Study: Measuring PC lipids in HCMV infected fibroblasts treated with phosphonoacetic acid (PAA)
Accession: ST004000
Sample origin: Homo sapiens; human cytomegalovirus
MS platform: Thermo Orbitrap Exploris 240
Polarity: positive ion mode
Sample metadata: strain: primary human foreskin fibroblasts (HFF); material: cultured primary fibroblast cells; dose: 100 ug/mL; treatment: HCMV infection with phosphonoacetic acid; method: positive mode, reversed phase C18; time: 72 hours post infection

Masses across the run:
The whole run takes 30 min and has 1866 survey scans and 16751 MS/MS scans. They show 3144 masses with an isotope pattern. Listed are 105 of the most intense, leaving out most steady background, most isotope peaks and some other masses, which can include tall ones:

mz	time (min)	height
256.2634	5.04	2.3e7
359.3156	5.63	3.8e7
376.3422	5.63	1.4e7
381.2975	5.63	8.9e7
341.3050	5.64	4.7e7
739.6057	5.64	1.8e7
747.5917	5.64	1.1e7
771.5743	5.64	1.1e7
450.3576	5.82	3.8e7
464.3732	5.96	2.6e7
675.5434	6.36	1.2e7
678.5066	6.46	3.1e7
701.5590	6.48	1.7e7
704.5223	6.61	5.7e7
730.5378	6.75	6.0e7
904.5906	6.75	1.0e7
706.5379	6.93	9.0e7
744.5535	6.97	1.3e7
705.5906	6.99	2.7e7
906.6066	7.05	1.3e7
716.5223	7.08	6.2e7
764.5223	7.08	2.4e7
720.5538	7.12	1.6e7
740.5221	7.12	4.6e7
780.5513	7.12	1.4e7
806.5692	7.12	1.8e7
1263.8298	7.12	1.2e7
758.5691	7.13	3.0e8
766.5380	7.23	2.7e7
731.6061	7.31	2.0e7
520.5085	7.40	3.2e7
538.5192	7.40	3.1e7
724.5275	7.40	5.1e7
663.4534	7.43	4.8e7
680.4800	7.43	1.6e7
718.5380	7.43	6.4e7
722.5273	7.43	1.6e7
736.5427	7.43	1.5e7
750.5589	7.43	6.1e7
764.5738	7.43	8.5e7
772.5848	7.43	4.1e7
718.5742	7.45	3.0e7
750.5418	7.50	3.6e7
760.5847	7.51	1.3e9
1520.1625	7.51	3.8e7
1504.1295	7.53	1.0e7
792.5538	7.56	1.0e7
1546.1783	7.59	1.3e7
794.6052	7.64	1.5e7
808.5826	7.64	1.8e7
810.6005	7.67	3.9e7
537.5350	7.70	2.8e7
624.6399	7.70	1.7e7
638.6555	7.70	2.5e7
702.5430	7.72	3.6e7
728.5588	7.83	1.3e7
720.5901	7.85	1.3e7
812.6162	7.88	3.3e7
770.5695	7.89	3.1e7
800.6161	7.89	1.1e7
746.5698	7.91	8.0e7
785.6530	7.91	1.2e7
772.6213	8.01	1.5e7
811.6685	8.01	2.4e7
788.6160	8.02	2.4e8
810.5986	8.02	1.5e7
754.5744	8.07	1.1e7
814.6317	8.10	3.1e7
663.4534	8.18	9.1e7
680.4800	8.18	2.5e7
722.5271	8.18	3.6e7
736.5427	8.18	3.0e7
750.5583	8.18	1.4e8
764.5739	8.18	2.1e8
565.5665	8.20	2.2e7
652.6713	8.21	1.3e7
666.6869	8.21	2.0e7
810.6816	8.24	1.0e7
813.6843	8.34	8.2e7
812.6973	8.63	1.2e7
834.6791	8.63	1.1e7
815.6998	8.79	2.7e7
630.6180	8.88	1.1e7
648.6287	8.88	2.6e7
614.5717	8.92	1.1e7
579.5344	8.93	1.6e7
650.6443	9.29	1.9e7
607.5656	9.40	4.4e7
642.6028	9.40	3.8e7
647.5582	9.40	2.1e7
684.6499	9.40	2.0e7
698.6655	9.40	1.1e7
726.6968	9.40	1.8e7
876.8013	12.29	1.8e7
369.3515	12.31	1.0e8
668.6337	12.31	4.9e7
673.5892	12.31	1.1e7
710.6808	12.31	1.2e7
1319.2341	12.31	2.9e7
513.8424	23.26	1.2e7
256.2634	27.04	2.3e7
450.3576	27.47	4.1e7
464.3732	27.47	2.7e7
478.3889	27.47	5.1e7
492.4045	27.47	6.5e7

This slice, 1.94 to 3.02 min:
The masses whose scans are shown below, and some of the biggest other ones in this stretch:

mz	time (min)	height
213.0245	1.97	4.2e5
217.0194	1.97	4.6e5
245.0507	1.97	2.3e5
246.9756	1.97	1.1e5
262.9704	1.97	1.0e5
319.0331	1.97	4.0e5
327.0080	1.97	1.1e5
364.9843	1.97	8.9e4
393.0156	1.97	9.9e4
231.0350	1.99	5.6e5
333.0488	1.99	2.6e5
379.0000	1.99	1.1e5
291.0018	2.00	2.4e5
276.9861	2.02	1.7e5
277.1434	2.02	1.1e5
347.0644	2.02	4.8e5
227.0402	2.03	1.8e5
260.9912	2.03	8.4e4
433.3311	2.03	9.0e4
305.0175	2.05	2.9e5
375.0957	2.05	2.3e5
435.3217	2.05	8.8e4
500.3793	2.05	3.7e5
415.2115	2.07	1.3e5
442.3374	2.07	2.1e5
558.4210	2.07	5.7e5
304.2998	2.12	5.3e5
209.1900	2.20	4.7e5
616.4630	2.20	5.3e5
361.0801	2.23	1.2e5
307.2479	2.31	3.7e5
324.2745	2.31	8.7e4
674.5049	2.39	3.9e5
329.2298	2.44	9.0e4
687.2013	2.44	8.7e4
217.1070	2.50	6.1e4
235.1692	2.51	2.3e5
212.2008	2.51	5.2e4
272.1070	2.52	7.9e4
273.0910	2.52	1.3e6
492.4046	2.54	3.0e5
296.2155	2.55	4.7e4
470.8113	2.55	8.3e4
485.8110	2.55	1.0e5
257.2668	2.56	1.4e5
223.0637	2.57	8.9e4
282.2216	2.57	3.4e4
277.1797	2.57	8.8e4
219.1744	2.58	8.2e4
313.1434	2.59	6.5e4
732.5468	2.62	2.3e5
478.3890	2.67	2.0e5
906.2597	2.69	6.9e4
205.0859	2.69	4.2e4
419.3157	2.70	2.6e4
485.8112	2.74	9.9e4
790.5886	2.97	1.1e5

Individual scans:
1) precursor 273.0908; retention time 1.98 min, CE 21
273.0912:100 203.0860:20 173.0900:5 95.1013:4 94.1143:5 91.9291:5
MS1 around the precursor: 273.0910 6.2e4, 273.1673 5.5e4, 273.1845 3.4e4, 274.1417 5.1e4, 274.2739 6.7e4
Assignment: Candidate ion formulas, none certain: C19H13O2+ 0.25. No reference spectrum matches. The spectrum may be mixed.

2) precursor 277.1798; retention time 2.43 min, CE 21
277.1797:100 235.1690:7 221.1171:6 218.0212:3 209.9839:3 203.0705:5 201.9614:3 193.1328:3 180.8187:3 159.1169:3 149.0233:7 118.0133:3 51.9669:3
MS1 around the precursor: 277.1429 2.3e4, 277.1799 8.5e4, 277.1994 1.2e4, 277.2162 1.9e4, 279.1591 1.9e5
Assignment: Best ion formula, uncertain: C17H25O3+.

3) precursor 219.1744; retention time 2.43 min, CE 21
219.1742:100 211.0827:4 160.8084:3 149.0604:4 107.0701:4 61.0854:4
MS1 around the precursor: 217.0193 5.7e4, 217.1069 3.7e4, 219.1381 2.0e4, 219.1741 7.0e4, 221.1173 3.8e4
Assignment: Best ion formula, uncertain: C15H23O+. A better scan would help confirm this.

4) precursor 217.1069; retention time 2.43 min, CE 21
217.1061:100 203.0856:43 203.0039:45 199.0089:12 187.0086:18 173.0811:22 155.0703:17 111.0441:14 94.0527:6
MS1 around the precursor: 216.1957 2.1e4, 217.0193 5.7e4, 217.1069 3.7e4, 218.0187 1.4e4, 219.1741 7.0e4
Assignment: Best ion formula, uncertain: C10H17O5+. This spectrum alone may not be enough to confirm it. The spectrum may be mixed.

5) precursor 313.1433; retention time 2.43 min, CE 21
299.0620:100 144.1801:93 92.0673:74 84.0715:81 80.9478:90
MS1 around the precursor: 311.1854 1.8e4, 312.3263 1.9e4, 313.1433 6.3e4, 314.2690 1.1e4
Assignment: Best ion formula, uncertain: C19H21O4+. A better scan would help confirm this. Some main peaks are unassigned, so the spectrum may be mixed.

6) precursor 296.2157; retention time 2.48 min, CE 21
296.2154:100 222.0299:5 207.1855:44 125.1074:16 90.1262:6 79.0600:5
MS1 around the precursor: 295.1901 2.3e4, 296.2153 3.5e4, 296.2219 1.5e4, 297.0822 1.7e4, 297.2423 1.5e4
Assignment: Candidate ion formulas, none certain: C16H30N3S+ 0.38. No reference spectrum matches.

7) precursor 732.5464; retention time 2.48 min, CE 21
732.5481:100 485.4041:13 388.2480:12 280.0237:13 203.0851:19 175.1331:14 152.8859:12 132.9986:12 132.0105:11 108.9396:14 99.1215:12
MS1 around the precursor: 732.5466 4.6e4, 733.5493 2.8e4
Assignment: Composition C36H78NO13+; not identified further. A better scan would help confirm this.

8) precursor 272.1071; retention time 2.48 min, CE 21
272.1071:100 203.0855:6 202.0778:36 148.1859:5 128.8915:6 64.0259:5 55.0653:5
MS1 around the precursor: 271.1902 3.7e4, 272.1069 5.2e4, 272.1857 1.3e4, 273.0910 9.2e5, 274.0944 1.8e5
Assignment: Candidate ion formulas, none certain: C19H14NO+ 0.76. If right, neutral C19H13NO, [M+H]+. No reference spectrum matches.

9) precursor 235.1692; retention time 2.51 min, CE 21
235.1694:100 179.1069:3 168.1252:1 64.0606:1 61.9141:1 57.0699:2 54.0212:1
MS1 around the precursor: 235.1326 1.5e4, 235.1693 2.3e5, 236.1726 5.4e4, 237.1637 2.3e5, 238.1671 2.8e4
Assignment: Likely formula C15H22O2 ([M+H]+, ion C15H23O2+). Confidence 0.90.
Peak assignments:
235.1694 = C15H23O2+ precursor
179.1069 = C11H15O2+ (loss of C4H8)
57.0699 = C4H9+ (loss of C11H14O2)
Chance of each structure for C15H22O2 [M+H]+:
3,5-Ditert-butyl-4-hydroxybenzaldehyde, CC(C)(C)c1cc(C=O)cc(C(C)(C)C)c1O (0.35)
3,5-Di-tert-butylsalicylaldehyde, CC(C)(C)c1cc(C=O)c(O)c(C(C)(C)C)c1 (0.07)
not listed (0.58)

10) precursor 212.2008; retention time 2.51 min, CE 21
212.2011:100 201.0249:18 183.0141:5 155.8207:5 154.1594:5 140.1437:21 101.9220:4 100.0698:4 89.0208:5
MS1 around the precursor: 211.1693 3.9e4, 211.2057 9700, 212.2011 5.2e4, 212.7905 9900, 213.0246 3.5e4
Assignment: Best ion formula, uncertain: C13H26NO+. This spectrum alone may not be enough to confirm it.

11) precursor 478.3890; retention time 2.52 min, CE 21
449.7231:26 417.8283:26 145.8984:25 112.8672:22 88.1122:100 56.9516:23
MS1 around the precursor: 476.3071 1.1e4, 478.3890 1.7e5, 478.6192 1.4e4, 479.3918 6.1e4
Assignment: Best ion formula, uncertain: C29H52NO4+. Some main peaks are unassigned, so the spectrum may be mixed.

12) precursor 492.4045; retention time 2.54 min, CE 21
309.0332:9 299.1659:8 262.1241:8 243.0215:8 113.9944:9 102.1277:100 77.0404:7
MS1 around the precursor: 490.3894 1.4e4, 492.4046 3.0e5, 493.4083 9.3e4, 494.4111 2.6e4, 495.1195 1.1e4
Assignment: Best ion formula, uncertain: C30H54NO4+. A better scan would help confirm this. Confidence 0.82.
Peak assignments:
102.1277 = C6H16N+

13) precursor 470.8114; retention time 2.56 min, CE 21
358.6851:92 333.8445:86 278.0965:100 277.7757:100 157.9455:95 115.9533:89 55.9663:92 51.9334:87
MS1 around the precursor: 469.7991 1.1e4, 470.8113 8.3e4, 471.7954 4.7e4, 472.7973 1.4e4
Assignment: Reads as inorganic or metal-containing ion. Confidence 0.65.

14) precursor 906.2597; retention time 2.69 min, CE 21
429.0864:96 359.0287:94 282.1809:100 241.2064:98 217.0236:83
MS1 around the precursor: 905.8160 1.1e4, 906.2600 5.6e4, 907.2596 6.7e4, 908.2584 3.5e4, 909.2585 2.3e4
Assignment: Reads as siloxane background ion. A better scan would help confirm this. Confidence 0.93.

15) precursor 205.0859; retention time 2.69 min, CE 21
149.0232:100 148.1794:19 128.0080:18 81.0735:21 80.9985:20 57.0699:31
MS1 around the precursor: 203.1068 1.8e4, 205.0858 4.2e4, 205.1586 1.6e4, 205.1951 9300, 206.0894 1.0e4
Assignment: Composition C12H13O3+; not identified further. Confidence 0.93.
Peak assignments:
149.0232 = C8H5O3+ (loss of C4H8)
57.0699 = C4H9+ (loss of C8H4O3)

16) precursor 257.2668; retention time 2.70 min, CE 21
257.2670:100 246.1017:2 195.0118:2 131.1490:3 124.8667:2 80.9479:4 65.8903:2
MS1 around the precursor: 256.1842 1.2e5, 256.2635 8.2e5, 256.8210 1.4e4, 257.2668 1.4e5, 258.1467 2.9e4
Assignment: Best ion formula, uncertain: C16H34NO+. What was isolated is the M+1 isotope of that ion.

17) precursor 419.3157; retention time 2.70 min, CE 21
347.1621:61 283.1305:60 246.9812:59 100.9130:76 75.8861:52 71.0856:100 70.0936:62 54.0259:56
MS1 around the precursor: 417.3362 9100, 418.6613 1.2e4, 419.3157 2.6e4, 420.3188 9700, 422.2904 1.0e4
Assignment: Best ion formula, uncertain: C26H43O4+. Some main peaks are unassigned, so the spectrum may be mixed.

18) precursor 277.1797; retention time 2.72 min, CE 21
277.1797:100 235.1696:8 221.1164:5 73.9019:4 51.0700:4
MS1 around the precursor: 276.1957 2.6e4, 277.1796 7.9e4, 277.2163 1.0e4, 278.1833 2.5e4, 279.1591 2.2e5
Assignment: Composition C17H25O3+; not identified further. Confidence 0.95.
Peak assignments:
277.1797 = C17H25O3+ precursor
235.1696 = C15H23O2+ (loss of C2H2O)
221.1164 = C13H17O3+ (loss of C4H8)

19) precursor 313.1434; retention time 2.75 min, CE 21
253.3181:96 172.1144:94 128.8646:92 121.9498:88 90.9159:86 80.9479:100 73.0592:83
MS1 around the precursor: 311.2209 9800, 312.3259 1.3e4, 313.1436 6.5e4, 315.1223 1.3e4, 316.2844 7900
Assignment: Best ion formula, uncertain: C19H21O4+. A better scan would help confirm this. Some main peaks are unassigned, so the spectrum may be mixed.

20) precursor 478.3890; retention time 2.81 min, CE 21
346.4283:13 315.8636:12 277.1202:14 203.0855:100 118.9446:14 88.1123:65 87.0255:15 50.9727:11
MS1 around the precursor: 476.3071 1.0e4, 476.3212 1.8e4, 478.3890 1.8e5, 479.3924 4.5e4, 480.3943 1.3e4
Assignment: Best ion formula, uncertain: C29H52NO4+.

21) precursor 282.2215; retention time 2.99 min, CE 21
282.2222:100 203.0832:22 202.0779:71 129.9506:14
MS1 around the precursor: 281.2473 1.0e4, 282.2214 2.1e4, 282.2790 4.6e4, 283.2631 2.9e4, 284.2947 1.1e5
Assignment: Best ion formula, uncertain: C20H28N+. The spectrum may be mixed.

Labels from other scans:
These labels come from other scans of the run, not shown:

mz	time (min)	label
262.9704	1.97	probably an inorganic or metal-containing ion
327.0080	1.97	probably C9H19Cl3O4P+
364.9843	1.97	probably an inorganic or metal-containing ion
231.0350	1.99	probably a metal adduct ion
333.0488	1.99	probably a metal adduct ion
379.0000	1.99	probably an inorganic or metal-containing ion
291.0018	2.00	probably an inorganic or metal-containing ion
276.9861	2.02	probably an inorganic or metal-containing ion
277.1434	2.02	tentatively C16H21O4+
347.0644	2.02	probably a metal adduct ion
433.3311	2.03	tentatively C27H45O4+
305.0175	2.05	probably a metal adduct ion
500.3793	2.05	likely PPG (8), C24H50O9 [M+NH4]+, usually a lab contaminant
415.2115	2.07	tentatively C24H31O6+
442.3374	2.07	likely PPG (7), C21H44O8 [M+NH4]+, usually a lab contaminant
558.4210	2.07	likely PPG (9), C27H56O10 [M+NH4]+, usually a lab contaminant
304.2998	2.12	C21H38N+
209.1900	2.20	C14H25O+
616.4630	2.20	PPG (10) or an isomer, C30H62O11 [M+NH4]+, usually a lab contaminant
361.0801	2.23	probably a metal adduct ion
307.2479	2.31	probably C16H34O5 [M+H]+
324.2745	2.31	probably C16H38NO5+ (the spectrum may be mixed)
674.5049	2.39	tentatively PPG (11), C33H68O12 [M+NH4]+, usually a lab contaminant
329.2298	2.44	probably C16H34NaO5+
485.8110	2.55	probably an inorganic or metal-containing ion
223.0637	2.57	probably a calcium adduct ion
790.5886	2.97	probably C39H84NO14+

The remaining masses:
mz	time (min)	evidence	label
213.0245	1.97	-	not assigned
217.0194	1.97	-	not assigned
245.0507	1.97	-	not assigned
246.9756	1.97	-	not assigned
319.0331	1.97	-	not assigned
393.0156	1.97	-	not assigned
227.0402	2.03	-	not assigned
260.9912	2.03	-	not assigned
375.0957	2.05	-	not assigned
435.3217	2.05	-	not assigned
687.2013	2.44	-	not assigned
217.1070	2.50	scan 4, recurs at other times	tentatively C10H17O5+ (the spectrum may be mixed) (perhaps background, or a peak's tail)
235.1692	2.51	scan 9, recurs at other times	probably C15H22O2 [M+H]+ (perhaps background, or a peak's tail)
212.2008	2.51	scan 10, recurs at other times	tentatively C13H26NO+ (perhaps background, or a peak's tail)
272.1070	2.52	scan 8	not assigned
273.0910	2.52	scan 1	not assigned
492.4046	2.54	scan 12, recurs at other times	tentatively C30H54NO4+ (perhaps background, or a peak's tail)
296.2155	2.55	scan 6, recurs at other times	not assigned (perhaps background, or a peak's tail)
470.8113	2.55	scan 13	probably an inorganic or metal-containing ion
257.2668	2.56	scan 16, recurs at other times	perhaps an isotope peak of C16H34NO+ (perhaps background, or a peak's tail)
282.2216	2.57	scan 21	tentatively C20H28N+ (the spectrum may be mixed)
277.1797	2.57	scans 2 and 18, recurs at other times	tentatively C17H25O3+ (perhaps background, or a peak's tail)
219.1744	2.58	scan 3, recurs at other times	tentatively C15H23O+ (perhaps background, or a peak's tail)
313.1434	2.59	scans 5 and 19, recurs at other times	tentatively C19H21O4+ (the spectrum may be mixed) (perhaps background, or a peak's tail)
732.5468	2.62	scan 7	probably C36H78NO13+
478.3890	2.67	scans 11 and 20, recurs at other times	tentatively C29H52NO4+ (the spectrum may be mixed) (perhaps background, or a peak's tail)
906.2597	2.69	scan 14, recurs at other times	probably a siloxane background ion (perhaps background, or a peak's tail)
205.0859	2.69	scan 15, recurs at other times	C12H13O3+ (perhaps background, or a peak's tail)
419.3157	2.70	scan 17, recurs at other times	tentatively C26H43O4+ (the spectrum may be mixed) (perhaps background, or a peak's tail)
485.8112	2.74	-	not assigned